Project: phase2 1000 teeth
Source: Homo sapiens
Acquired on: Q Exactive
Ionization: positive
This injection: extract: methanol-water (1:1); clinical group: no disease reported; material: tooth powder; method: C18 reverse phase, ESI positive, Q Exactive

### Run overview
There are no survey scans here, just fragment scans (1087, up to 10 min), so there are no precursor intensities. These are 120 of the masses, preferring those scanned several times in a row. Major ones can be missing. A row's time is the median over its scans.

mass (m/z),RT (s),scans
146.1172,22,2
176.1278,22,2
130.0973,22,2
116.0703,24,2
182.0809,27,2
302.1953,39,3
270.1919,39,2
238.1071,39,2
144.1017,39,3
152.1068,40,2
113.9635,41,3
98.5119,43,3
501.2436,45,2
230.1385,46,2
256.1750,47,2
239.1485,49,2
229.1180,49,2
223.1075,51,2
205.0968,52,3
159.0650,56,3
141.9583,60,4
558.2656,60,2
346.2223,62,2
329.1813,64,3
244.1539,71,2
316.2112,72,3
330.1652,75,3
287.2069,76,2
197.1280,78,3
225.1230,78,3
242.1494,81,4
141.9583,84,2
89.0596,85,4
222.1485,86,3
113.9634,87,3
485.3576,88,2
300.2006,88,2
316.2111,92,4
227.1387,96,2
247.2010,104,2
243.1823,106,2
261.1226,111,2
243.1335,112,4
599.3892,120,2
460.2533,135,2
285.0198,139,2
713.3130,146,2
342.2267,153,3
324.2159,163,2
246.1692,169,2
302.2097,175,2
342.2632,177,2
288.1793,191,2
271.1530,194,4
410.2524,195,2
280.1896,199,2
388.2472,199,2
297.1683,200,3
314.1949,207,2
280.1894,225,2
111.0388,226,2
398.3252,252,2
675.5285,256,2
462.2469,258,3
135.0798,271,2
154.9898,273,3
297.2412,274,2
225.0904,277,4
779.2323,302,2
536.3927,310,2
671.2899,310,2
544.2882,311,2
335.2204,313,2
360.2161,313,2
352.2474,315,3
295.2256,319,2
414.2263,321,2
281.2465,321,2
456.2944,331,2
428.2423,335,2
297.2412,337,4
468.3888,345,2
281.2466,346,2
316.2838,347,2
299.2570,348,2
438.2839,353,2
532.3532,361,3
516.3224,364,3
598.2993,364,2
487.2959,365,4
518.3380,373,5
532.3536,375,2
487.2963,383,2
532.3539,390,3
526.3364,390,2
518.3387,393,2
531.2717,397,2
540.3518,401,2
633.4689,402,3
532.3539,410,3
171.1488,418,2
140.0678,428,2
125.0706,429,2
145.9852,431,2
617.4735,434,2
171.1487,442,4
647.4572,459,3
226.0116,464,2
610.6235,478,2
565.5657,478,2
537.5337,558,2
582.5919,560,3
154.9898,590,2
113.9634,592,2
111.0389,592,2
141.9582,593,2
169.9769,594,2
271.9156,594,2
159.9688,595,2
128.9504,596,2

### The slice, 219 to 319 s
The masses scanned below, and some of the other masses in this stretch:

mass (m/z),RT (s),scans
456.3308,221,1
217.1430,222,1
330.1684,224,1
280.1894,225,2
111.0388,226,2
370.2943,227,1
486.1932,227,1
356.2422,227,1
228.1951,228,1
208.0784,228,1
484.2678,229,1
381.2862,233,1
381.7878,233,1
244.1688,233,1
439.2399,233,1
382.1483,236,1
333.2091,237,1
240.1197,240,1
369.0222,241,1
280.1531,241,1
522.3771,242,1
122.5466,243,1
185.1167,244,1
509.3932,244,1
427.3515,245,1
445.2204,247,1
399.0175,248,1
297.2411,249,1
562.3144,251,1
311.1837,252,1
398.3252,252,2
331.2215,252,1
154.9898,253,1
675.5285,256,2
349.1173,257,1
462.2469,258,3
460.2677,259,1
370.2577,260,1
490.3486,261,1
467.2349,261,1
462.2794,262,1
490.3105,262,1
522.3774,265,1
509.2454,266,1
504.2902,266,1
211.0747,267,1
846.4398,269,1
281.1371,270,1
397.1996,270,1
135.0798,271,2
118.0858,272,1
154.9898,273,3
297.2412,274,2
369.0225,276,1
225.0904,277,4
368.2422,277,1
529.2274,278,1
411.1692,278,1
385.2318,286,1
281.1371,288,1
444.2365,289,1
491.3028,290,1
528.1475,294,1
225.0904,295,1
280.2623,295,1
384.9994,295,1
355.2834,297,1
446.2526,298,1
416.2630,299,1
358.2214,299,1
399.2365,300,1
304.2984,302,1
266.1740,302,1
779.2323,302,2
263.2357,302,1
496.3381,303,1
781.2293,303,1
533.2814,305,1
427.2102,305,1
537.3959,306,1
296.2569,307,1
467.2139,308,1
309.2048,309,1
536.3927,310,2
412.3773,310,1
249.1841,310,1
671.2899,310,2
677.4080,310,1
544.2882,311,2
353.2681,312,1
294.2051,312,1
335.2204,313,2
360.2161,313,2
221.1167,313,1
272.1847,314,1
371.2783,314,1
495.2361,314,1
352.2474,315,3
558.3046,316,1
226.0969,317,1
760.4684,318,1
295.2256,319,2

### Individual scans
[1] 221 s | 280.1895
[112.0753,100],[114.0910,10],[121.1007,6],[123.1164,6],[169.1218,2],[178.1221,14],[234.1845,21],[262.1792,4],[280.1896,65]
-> Composition C16H26NO3+; not identified further. Estimated probability 0.99.
Peaks:
- 112.0753 = C6H10NO+ loss of C10H16O2
- 114.0910 = C6H12NO+ loss of C10H14O2
- 121.1007 = C9H13+ loss of C7H13NO3
- 123.1164 = C9H15+ loss of C7H11NO3
- 178.1221 = C11H16NO+ loss of C5H10O2
- 234.1845 = C15H24NO+ loss of CH2O2
- 262.1792 = C16H24NO2+ loss of H2O
- 280.1896 = precursor

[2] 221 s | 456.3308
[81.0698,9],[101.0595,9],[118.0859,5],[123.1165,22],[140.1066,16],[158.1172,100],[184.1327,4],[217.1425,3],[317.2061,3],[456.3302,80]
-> Ion formula probably C25H46NO6+. Estimated probability 0.51.
Peaks:
- 81.0698 = C6H9+
- 101.0595 = C5H9O2+
- 118.0859 = C5H12NO2+
- 123.1165 = C9H15+
- 140.1066 = C8H14NO+
- 158.1172 = C8H16NO2+
- 456.3302 = precursor

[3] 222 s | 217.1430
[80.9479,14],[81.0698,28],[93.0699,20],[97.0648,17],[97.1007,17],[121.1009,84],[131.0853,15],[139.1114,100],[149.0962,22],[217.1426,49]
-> C11H20O4, [M+H]+: 10-Methoxy-10-oxodecanoic acid or an isomer (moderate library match). COC(=O)CCCCCCCCC(=O)O In shorthand, FA 10:1;O2 methyl ester.
Peaks:
- 81.0698 = C6H9+ loss of C5H12O4
- 93.0699 = C7H9+
- 97.0648 = C6H9O+ loss of C5H12O3
- 97.1007 = C7H13+ loss of C4H8O4
- 121.1009 = C9H13+
- 131.0853 = C10H11+
- 139.1114 = C9H15O+ loss of C2H6O3
- 149.0962 = C10H13O+
- 217.1426 = precursor

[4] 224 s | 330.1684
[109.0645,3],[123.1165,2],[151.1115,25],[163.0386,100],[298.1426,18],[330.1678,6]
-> Composition C19H24NO4+; not identified further. Estimated probability 1.00.
Peaks:
- 151.1115 = C10H15O+ loss of C9H9NO3
- 163.0386 = C9H7O3+ loss of C10H17NO
- 298.1426 = C18H20NO3+ loss of CH4O
- 330.1678 = precursor

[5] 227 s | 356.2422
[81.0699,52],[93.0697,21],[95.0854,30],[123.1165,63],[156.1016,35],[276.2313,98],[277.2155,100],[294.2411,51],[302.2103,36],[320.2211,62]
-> Ion C19H34NO5+, likely [M+H]+ of C19H33NO5; structure open. Estimated probability 0.76.
Peaks:
- 81.0699 = C6H9+
- 93.0697 = C7H9+
- 95.0854 = C7H11+
- 123.1165 = C9H15+
- 156.1016 = C8H14NO2+
- 276.2313 = C18H30NO+ loss of CH4O4
- 277.2155 = C18H29O2+ loss of CH5NO3
- 294.2411 = C18H32NO2+ loss of CH2O3
- 302.2103 = C19H28NO2+ loss of 3 H2O
- 320.2211 = C19H30NO3+ loss of 2 H2O

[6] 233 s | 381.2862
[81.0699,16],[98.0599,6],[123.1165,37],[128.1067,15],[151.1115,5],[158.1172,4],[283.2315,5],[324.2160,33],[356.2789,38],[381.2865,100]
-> Low-mass fragments fit 158.1172 C8H16NO2+, 151.1115 C10H15O+, 123.1165 C9H15+, 98.0599 C5H8NO+, 81.0699 C6H9+. No formula scored well. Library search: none.

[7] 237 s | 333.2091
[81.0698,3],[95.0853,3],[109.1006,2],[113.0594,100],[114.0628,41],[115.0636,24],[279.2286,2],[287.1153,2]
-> Ion C16H30NO6+, likely [M+NH4]+ of C16H26O6; structure open. What was isolated is the M+1 isotope of that ion. Estimated probability 0.85.

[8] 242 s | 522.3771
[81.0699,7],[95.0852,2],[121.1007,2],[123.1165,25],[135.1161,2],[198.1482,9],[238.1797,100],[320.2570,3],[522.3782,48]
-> Composition C30H52NO6+; not identified further. Estimated probability 0.95.
Peaks:
- 81.0699 = C6H9+
- 123.1165 = C9H15+
- 198.1482 = C11H20NO2+
- 238.1797 = C14H24NO2+
- 522.3782 = precursor

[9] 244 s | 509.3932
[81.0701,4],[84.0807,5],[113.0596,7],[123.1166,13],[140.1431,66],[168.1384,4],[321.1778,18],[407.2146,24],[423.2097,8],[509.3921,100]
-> Ion C29H53N2O5+, likely [M+H]+ of C29H52N2O5; structure open. Estimated probability 0.77.
Peaks:
- 81.0701 = C6H9+
- 84.0807 = C5H10N+
- 113.0596 = C6H9O2+
- 123.1166 = C9H15+
- 140.1431 = C9H18N+
- 168.1384 = C10H18NO+
- 509.3921 = precursor
Ranked candidates for C29H52N2O5 [M+H]+:
- CC1(C)CC(OC(=O)CCCCCCCCC(=O)OC2CC(C)(C)N(C=O)C(C)(C)C2)CC(C)(C)N1 (in silico) (6%)
- CC1(C)CC(OC(=O)CCCCCCCCC(=O)C(=O)OC2CC(C)(C)NC(C)(C)C2)CC(C)(C)N1 (in silico) (4%)
- CC1(C)CC(OC(=O)C(CCCCCCCC=O)C(=O)OC2CC(C)(C)NC(C)(C)C2)CC(C)(C)N1 (in silico) (3%)
- none of these (87%)

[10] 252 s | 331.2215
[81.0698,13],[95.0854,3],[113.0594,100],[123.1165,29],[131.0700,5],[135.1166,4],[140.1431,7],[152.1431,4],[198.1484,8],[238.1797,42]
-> Ion formula probably C16H31N2O5+. Estimated probability 0.59.
Peaks:
- 81.0698 = C6H9+
- 113.0594 = C6H9O2+
- 123.1165 = C9H15+
- 131.0700 = C6H11O3+
- 140.1431 = C9H18N+ loss of C7H13NO5
- 198.1484 = C11H20NO2+ loss of C5H11NO3
- 238.1797 = C14H24NO2+ loss of C2H7NO3

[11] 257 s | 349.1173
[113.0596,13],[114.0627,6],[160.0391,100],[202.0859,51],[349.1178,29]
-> Tentatively 2-[4-(1,3-dioxoisoindol-2-yl)butyl]isoindole-1,3-dione, O=C1c2ccccc2C(=O)N1CCCCN1C(=O)c2ccccc2C1=O (C20H16N2O4, [M+H]+). Estimated probability 0.56.
Peaks:
- 113.0596 = C6H9O2+
- 160.0391 = C9H6NO2+ loss of C11H11NO2
- 202.0859 = C12H12NO2+ loss of C8H5NO2
- 349.1178 = precursor
Ranked candidates for C20H16N2O4 [M+H]+:
- 2-[4-(1,3-dioxoisoindol-2-yl)butyl]isoindole-1,3-dione, O=C1c2ccccc2C(=O)N1CCCCN1C(=O)c2ccccc2C1=O (56%)
- 1-[4-(2,3-dioxoindol-1-yl)butyl]indole-2,3-dione, O=C1C(=O)N(CCCCN2C(=O)C(=O)c3ccccc32)c2ccccc21 (6%)
- 2-[4-(2,3-dioxoindol-1-yl)butyl]isoindole-1,3-dione, O=C1C(=O)N(CCCCN2C(=O)c3ccccc3C2=O)c2ccccc21 (4%)
- none of these (34%)

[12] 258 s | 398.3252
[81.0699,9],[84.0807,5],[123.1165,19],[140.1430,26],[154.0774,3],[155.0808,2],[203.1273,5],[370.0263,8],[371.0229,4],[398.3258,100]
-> Composition C23H44NO4+; not identified further. Estimated probability 1.00.
Peaks:
- 81.0699 = C6H9+
- 84.0807 = C5H10N+
- 123.1165 = C9H15+
- 140.1430 = C9H18N+
- 154.0774 = C12H10+•
- 203.1273 = C10H19O4+ loss of C13H25N
- 398.3258 = precursor

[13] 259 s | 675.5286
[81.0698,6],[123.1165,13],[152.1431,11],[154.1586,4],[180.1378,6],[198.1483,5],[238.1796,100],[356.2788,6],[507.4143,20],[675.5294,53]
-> Ion formula probably C40H71N2O6+. Estimated probability 0.61.
Peaks:
- 81.0698 = C6H9+
- 123.1165 = C9H15+
- 152.1431 = C10H18N+
- 180.1378 = C11H18NO+
- 198.1483 = C11H20NO2+
- 238.1796 = C14H24NO2+
- 356.2788 = C20H38NO4+
- 507.4143 = C30H55N2O4+ loss of C10H16O2
- 675.5294 = precursor

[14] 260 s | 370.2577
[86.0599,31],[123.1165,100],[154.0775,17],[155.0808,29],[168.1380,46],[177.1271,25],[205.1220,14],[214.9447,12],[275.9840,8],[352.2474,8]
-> Composition C20H36NO5+; not identified further. Estimated probability 0.98.
Peaks:
- 86.0599 = C4H8NO+
- 123.1165 = C9H15+
- 154.0775 = C12H10+•
- 168.1380 = C10H18NO+
- 177.1271 = C12H17O+ loss of C8H19NO4
- 352.2474 = C20H34NO4+ loss of H2O

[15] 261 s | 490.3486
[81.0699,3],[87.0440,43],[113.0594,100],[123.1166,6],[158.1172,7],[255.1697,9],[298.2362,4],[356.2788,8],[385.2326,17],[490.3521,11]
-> Low-mass fragments fit 123.1166 C9H15+, 87.0440 C4H7O2+. No formula scored well. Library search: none.

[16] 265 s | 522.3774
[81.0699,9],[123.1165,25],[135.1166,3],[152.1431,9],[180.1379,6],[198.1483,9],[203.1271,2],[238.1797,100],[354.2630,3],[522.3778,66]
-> Composition C30H52NO6+; not identified further. Estimated probability 0.95.
Peaks:
- 81.0699 = C6H9+
- 123.1165 = C9H15+
- 152.1431 = C10H18N+
- 180.1379 = C11H18NO+
- 198.1483 = C11H20NO2+
- 238.1797 = C14H24NO2+
- 522.3778 = precursor

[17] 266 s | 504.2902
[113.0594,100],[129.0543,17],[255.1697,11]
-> Ion C23H42N3O9+, likely [M+NH4]+ of C23H38N2O9; structure open. Estimated probability 0.99.
Peaks:
- 113.0594 = C6H9O2+
- 129.0543 = C6H9O3+
- 255.1697 = C13H23N2O3+

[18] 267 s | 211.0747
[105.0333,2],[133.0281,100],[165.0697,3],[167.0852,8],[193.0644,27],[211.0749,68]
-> Ion C14H11O2+, likely [M+H]+ of C14H10O2; structure open. Estimated probability 1.00.
Peaks:
- 133.0281 = C8H5O2+ loss of C6H6
- 167.0852 = C13H11+ loss of CO2
- 193.0644 = C14H9O+ loss of H2O
- 211.0749 = precursor
Ranked candidates for C14H10O2 [M+H]+:
- 3 - Phenylphthalide, O=C1OC(c2ccccc2)c2ccccc21 (46%)
- 8-hydroxy-8-phenylbicyclo[4.2.0]octa-1,3,5-trien-7-one, O=C1c2ccccc2C1(O)c1ccccc1 (8%)
- 4-phenyl-3-oxabicyclo[3.3.1]nona-1(8),5(9),6-trien-2-one, O=C1OC(c2ccccc2)c2cccc1c2 (5%)
- none of these (41%)

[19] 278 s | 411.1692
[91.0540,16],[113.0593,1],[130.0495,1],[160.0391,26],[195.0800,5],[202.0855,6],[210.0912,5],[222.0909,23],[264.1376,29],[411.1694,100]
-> Low-mass fragments fit 91.0540 C7H7+. Often a marker: 91.0540 (benzyl or tropylium); isomers are possible. Formula candidates: C26H23N2O3+, score 0.49; C18H27N4O5S+, score 0.10. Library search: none.

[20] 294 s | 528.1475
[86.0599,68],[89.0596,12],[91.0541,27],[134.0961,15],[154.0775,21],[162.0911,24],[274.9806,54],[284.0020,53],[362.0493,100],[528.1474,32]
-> Ion formula probably C26H31BrN3O4+. Estimated probability 0.51.
Peaks:
- 86.0599 = C4H8NO+
- 91.0541 = C7H7+
- 134.0961 = C9H12N+
- 154.0775 = C12H10+•
- 162.0911 = C10H12NO+
- 274.9806 = C12H8BrN2O+
- 284.0020 = C10H11BrN3O2+
- 362.0493 = C16H17BrN3O2+ loss of C10H14O2
- 528.1474 = precursor

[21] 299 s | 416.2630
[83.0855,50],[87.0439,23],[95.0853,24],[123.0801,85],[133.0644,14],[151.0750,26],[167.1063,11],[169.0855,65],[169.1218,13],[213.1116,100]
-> Ion C21H38NO7+, likely [M+NH4]+ of C21H34O7; structure open. Estimated probability 0.99.
Peaks:
- 83.0855 = C6H11+
- 87.0439 = C4H7O2+
- 95.0853 = C7H11+
- 123.0801 = C8H11O+
- 133.0644 = C9H9O+
- 151.0750 = C9H11O2+
- 167.1063 = C10H15O2+
- 169.0855 = C9H13O3+
- 169.1218 = C10H17O2+
- 213.1116 = C11H17O4+

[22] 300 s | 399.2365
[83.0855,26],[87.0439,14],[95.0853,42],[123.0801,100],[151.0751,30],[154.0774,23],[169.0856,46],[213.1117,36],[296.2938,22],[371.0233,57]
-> Comes out with scan 21, and the two masses fit one molecule, C21H34O7, as [M+NH4]+ there and [M+H]+ here. That would make the ion C21H35O7+.
Peaks:
- 83.0855 = C6H11+
- 87.0439 = C4H7O2+
- 95.0853 = C7H11+
- 123.0801 = C8H11O+
- 151.0751 = C9H11O2+
- 154.0774 = C12H10+•
- 169.0856 = C9H13O3+
- 213.1117 = C11H17O4+ loss of C10H18O3

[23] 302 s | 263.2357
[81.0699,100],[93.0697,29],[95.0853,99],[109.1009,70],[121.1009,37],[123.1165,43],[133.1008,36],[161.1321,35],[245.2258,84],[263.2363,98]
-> Composition C18H31O+; not identified further. Estimated probability 1.00.
Peaks:
- 81.0699 = C6H9+ loss of C12H22O
- 93.0697 = C7H9+ loss of C11H22O
- 95.0853 = C7H11+ loss of C11H20O
- 109.1009 = C8H13+ loss of C10H18O
- 121.1009 = C9H13+ loss of C9H18O
- 123.1165 = C9H15+ loss of C9H16O
- 133.1008 = C10H13+ loss of C8H18O
- 161.1321 = C12H17+ loss of C6H14O
- 245.2258 = C18H29+ loss of H2O
- 263.2363 = precursor

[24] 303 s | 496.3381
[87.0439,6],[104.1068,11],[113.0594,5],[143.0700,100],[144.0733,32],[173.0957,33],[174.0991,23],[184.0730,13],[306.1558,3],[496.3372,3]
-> Composition C24H51NO7P+; not identified further. Estimated probability 1.00.
Peaks:
- 87.0439 = C4H7O2+
- 104.1068 = C5H14NO+
- 113.0594 = C6H9O2+
- 143.0700 = C7H11O3+
- 173.0957 = C12H13O+
- 184.0730 = C5H15NO4P+
- 496.3372 = precursor

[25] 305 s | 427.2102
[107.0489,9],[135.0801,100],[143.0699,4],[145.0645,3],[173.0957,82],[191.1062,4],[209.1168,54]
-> Composition C25H31O6+; not identified further. Estimated probability 0.98.
Peaks:
- 107.0489 = C7H7O+
- 135.0801 = C9H11O+
- 173.0957 = C12H13O+
- 191.1062 = C12H15O2+
- 209.1168 = C12H17O3+

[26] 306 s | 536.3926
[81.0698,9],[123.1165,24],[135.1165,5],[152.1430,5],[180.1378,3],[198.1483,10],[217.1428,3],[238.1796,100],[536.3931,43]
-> Ion formula probably C31H54NO6+. Estimated probability 0.81.
Peaks:
- 81.0698 = C6H9+
- 123.1165 = C9H15+
- 135.1165 = C10H15+
- 152.1430 = C10H18N+
- 198.1483 = C11H20NO2+
- 238.1796 = C14H24NO2+
- 536.3931 = precursor

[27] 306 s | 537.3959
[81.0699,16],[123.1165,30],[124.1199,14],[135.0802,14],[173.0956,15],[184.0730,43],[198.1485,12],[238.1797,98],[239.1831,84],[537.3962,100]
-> Low-mass fragments fit 135.0802 C9H11O+, 123.1165 C9H15+, 81.0699 C6H9+. No formula scored well. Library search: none.

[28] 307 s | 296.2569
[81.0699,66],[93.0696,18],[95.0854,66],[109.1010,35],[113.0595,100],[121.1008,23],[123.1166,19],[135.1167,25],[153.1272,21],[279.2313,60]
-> Composition C18H34NO2+; not identified further. Estimated probability 1.00.
Peaks:
- 81.0699 = C6H9+
- 93.0696 = C7H9+
- 95.0854 = C7H11+
- 109.1010 = C8H13+ loss of C10H21NO2
- 113.0595 = C6H9O2+ loss of C12H25N
- 121.1008 = C9H13+ loss of C9H21NO2
- 123.1166 = C9H15+ loss of C9H19NO2
- 135.1167 = C10H15+ loss of C8H19NO2
- 153.1272 = C10H17O+ loss of C8H17NO
- 279.2313 = C18H31O2+ loss of NH3

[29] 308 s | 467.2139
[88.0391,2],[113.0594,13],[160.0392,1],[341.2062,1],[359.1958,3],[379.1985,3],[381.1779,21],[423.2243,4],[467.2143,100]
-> Neutral losses: CO2 to 423.2243. Low-mass fragments fit 88.0391 C3H6NO2+. Formula candidates: C24H32N2NaO6+, score 0.11. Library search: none.

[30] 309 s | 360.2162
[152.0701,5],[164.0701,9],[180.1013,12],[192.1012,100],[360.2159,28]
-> Composition C21H30NO4+; not identified further. Estimated probability 1.00.
Peaks:
- 152.0701 = C8H10NO2+
- 164.0701 = C9H10NO2+ loss of C12H20O2
- 180.1013 = C10H14NO2+ loss of C11H16O2
- 192.1012 = C11H14NO2+ loss of C10H16O2
- 360.2159 = precursor

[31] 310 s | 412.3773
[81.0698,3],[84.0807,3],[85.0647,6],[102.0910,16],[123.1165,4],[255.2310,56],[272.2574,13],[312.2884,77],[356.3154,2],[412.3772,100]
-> Ion C25H50NO3+, likely [M+H]+ of C25H49NO3; structure open. Estimated probability 0.90.
Peaks:
- 85.0647 = C5H9O+
- 102.0910 = C5H12NO+
- 123.1165 = C9H15+
- 255.2310 = C16H31O2+ loss of C9H19NO
- 272.2574 = C16H34NO2+ loss of C9H16O
- 312.2884 = C19H38NO2+ loss of C6H12O
- 412.3772 = precursor
Ranked candidates for C25H49NO3 [M+H]+:
- CCCCCCCCCCCCCC(=O)OCCN1C(C)(C)CC(O)CC1(C)C (in silico) (18%)
- none of these (82%)

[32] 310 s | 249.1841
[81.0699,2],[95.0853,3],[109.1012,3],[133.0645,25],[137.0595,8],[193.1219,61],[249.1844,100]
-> Composition C16H25O2+; not identified further. Estimated probability 1.00.
Peaks:
- 95.0853 = C7H11+ loss of C9H14O2
- 109.1012 = C8H13+ loss of C8H12O2
- 133.0645 = C9H9O+ loss of C7H16O
- 137.0595 = C8H9O2+ loss of C8H16
- 193.1219 = C12H17O2+ loss of C4H8
- 249.1844 = precursor

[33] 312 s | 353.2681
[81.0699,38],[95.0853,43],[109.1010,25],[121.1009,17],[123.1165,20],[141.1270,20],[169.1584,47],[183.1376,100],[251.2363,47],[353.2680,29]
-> Composition C21H37O4+; not identified further. Estimated probability 1.00.
Peaks:
- 81.0699 = C6H9+
- 95.0853 = C7H11+
- 109.1010 = C8H13+
- 121.1009 = C9H13+
- 123.1165 = C9H15+
- 141.1270 = C9H17O+
- 169.1584 = C11H21O+ loss of C10H16O3
- 183.1376 = C11H19O2+ loss of C10H18O2
- 251.2363 = C17H31O+ loss of C4H6O3
- 353.2680 = precursor

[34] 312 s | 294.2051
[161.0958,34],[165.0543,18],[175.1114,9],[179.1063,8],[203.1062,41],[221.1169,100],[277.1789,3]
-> Composition C17H28NO3+; not identified further. Estimated probability 1.00.
Peaks:
- 161.0958 = C11H13O+ loss of C6H15NO2
- 165.0543 = C9H9O3+ loss of C8H19N
- 175.1114 = C12H15O+ loss of C5H13NO2
- 179.1063 = C11H15O2+ loss of C6H13NO
- 221.1169 = C13H17O3+ loss of C4H11N

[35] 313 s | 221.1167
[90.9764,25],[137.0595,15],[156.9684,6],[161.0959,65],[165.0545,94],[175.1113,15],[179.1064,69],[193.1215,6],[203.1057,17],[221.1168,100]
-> Composition C13H17O3+; not identified further. Estimated probability 0.99.
Peaks:
- 137.0595 = C8H9O2+ loss of C5H8O
- 161.0959 = C11H13O+ loss of C2H4O2
- 165.0545 = C9H9O3+ loss of C4H8
- 175.1113 = C12H15O+ loss of CH2O2
- 179.1064 = C11H15O2+ loss of C2H2O
- 193.1215 = C12H17O2+ loss of CO
- 203.1057 = C13H15O2+ loss of H2O
- 221.1168 = precursor

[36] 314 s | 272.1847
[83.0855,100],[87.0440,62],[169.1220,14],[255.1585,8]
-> Composition C14H26NO4+; not identified further. Estimated probability 1.00.
Peaks:
- 83.0855 = C6H11+ loss of C8H15NO4
- 87.0440 = C4H7O2+ loss of C10H19NO2
- 169.1220 = C10H17O2+ loss of C4H9NO2
- 255.1585 = C14H23O4+ loss of NH3

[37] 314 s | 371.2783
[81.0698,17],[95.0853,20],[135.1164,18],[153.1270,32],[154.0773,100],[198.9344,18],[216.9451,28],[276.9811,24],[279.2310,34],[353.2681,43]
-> Probably MG 18:2;O, C21H38O5, as [M+H]+. Estimated probability 0.78.
Peaks:
- 81.0698 = C6H9+
- 95.0853 = C7H11+
- 135.1164 = C10H15+
- 153.1270 = C10H17O+
- 154.0773 = C12H10+•
- 279.2310 = C18H31O2+ loss of C3H8O3
- 353.2681 = C21H37O4+ loss of H2O

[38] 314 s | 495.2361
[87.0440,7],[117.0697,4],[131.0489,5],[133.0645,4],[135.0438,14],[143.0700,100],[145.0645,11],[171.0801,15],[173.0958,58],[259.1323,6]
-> Composition C29H35O7+; not identified further. Estimated probability 1.00. Class: Benzene and substituted derivatives.
Peaks:
- 87.0440 = C4H7O2+
- 131.0489 = C9H7O+
- 133.0645 = C9H9O+
- 135.0438 = C8H7O2+
- 143.0700 = C7H11O3+
- 145.0645 = C10H9O+
- 171.0801 = C12H11O+
- 173.0958 = C12H13O+
- 259.1323 = C16H19O3+

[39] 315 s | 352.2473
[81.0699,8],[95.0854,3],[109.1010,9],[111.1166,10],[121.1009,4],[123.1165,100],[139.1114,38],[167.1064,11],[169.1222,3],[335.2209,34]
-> Ion C20H34NO4+, likely [M+NH4]+ of C20H30O4; structure open. Estimated probability 0.98. Class: Prenol lipids.
Peaks:
- 81.0699 = C6H9+
- 109.1010 = C8H13+
- 111.1166 = C8H15+
- 121.1009 = C9H13+
- 123.1165 = C9H15+
- 139.1114 = C9H15O+
- 167.1064 = C10H15O2+ loss of C10H19NO2
- 335.2209 = C20H31O4+ loss of NH3

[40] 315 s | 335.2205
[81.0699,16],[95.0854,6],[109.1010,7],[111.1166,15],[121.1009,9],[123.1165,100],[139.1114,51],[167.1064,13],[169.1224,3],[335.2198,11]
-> Appears at about the same time as scan 39, and the two masses fit one molecule, C20H30O4, as [M+NH4]+ there and [M+H]+ here. So this ion is probably C20H31O4+.
Peaks:
- 81.0699 = C6H9+
- 95.0854 = C7H11+
- 109.1010 = C8H13+
- 111.1166 = C8H15+
- 121.1009 = C9H13+
- 123.1165 = C9H15+
- 139.1114 = C9H15O+ loss of C11H16O3
- 167.1064 = C10H15O2+ loss of C10H16O2
- 335.2198 = precursor

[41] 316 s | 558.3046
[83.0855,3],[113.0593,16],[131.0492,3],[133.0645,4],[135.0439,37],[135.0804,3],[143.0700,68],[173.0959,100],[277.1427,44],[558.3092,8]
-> Ion C31H44NO8+, likely [M+NH4]+ of C31H40O8; structure open. Estimated probability 0.97.
Peaks:
- 113.0593 = C6H9O2+
- 135.0439 = C8H7O2+
- 143.0700 = C7H11O3+
- 173.0959 = C12H13O+
- 277.1427 = C16H21O4+
- 558.3092 = precursor
Ranked candidates for C31H40O8 [M+NH4]+:
- C=C(C)C(=O)OCC(O)COc1ccc(C(C)(C)c2ccc(OCC(COC(=O)C(=C)C)OCC)cc2)cc1 (in silico) (16%)
- C=C(C)C(=O)OCC(O)COc1c(C)cc(Cc2cc(C)c(OCC(O)COC(=O)C(=C)C)c(C)c2)cc1C (7%)
- none of these (77%)

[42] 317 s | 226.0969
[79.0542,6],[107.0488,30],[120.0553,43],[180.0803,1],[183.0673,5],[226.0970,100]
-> C13H11N3O, seen as [M+H]+. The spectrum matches Drometrizole, c1cccc2nn(-c3cc(C)ccc3O)nc12 (MSI level 2). No standard was run, so an isomer is possible.
Peaks:
- 79.0542 = C6H7+ loss of C7H5N3O
- 107.0488 = C7H7O+ (piece *c1cc(C)ccc1O)
- 120.0553 = C6H6N3+ (piece *n1nc2ccccc2n1)
- 183.0673 = C12H9NO+•
- 226.0970 = precursor

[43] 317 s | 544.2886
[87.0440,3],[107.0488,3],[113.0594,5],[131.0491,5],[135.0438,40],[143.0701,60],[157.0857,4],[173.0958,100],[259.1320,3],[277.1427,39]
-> Ion C30H42NO8+, likely [M+NH4]+ of C30H38O8; structure open. Estimated probability 0.96.
Peaks:
- 113.0594 = C6H9O2+
- 131.0491 = C9H7O+
- 135.0438 = C8H7O2+
- 143.0701 = C7H11O3+
- 157.0857 = C8H13O3+
- 173.0958 = C12H13O+
- 277.1427 = C16H21O4+
Ranked candidates for C30H38O8 [M+NH4]+:
- C=C(C)C(=O)OCC(O)COc1ccc(C(C)(C)c2ccc(OCC(COC(=O)C(=C)C)OC)cc2)cc1 (in silico) (9%)
- C=C(C)C(=O)OCC(O)COc1ccc(C(C)(C)c2ccc(OCC(COC)OC(=O)C(=C)C)cc2)cc1 (in silico) (6%)
- C=C(C)C(=O)OCC(O)COc1ccc(C(C)(C)c2ccc(OCC(O)COC(=O)C(=C)C)cc2C)cc1 (5%)
- none of these (80%)

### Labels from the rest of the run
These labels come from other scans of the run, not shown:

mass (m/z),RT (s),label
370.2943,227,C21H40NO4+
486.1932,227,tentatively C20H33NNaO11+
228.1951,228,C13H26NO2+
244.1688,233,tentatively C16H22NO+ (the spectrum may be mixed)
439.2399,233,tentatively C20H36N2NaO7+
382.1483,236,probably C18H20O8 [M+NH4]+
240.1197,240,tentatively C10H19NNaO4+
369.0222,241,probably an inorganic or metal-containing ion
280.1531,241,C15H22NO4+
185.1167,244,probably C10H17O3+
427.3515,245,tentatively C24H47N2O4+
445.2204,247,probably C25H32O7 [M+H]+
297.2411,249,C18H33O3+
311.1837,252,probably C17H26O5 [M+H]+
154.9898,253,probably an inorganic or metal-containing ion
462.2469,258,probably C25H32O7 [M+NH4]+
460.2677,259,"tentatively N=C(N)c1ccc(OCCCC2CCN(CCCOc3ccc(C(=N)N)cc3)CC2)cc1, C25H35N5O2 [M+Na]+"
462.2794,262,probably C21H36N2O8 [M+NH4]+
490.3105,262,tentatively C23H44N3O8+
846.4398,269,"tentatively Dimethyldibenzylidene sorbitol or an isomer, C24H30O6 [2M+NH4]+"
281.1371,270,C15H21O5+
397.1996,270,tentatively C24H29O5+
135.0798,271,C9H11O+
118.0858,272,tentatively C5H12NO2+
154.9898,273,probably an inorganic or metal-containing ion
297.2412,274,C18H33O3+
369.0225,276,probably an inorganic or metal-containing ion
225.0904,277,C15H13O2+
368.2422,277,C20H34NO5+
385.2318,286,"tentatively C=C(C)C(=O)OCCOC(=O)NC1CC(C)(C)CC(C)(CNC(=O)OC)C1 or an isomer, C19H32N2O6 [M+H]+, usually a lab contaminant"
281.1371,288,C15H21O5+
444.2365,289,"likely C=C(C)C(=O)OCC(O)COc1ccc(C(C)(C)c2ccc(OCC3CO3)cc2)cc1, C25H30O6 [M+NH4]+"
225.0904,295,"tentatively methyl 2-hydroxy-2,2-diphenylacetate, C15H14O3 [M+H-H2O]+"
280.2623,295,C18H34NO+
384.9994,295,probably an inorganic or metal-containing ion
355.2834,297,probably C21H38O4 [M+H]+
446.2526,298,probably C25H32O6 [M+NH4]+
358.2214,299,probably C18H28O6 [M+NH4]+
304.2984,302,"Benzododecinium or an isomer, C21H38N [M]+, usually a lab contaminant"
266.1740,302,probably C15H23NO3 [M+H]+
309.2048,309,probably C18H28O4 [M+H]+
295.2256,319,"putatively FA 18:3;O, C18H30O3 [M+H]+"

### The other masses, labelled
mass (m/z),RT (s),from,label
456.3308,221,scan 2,tentatively C25H46NO6+
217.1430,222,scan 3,"tentatively 10-Methoxy-10-oxodecanoic acid or an isomer, C11H20O4 [M+H]+, usually a lab contaminant"
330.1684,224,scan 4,C19H24NO4+
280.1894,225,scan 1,C16H26NO3+
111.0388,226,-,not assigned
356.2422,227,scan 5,probably C19H33NO5 [M+H]+
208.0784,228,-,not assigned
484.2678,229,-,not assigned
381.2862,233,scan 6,not assigned
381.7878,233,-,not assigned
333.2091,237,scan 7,perhaps an isotope peak of C16H30NO6+
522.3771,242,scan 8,C30H52NO6+
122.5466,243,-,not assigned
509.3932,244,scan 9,probably C29H52N2O5 [M+H]+
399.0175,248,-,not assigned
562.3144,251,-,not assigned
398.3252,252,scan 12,C23H44NO4+
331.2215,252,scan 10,tentatively C16H31N2O5+
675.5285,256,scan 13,tentatively C40H71N2O6+
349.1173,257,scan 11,"tentatively 2-[4-(1,3-dioxoisoindol-2-yl)butyl]isoindole-1,3-dione, C20H16N2O4 [M+H]+"
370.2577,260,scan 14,C20H36NO5+
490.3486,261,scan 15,not assigned
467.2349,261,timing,probably [M+Na]+ of the molecule that gives 462.2794 (C21H36N2O8)
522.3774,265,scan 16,C30H52NO6+
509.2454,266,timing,probably [M+Na]+ of the molecule that gives 504.2902 (C23H38N2O9)
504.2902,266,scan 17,probably C23H38N2O9 [M+NH4]+
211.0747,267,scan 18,probably C14H10O2 [M+H]+
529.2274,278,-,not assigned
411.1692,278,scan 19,not assigned
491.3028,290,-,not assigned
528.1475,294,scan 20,tentatively C26H31BrN3O4+
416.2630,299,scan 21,probably C21H34O7 [M+NH4]+
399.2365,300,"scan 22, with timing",probably [M+H]+ of the molecule that gives 416.2630 (C21H34O7)
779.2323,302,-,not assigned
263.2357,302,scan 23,C18H31O+
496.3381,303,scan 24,C24H51NO7P+
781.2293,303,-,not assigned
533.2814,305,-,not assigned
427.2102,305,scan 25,C25H31O6+
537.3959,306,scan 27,not assigned
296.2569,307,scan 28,C18H34NO2+
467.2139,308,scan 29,not assigned
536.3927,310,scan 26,tentatively C31H54NO6+
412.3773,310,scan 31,probably C25H49NO3 [M+H]+
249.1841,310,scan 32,C16H25O2+
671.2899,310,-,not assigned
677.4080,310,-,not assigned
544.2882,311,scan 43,probably C30H38O8 [M+NH4]+
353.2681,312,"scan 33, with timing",probably [M+H-H2O]+ of the molecule that gives 371.2783 (likely MG 18:2;O)
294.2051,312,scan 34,C17H28NO3+
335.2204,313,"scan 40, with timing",probably [M+H]+ of the molecule that gives 352.2474 (C20H30O4)
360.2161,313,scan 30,C21H30NO4+
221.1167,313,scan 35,C13H17O3+
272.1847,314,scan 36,C14H26NO4+
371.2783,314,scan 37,"likely MG 18:2;O, C21H38O5 [M+H]+"
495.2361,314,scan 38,C29H35O7+
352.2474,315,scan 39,probably C20H30O4 [M+NH4]+
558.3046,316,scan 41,probably C31H40O8 [M+NH4]+
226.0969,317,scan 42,"putatively Drometrizole, C13H11N3O [M+H]+, usually a lab contaminant"
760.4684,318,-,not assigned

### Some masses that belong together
- At 262 s, 2 masses probably come from one molecule, C21H36N2O8: 462.2794 [M+NH4]+ and 467.2349 [M+Na]+.
- At 266 s, 2 masses probably come from one molecule, C23H38N2O9: 504.2902 [M+NH4]+ and 509.2454 [M+Na]+.
- At 299 s, 2 masses probably come from one molecule, C21H34O7: 416.2630 [M+NH4]+ and 399.2365 [M+H]+.
- At 314 s, 2 masses probably come from one molecule, likely MG 18:2;O (C21H38O5): 371.2783 [M+H]+ and 353.2681 [M+H-H2O]+.
- At 315 s, 2 masses probably come from one molecule, C20H30O4: 352.2474 [M+NH4]+ and 335.2204 [M+H]+.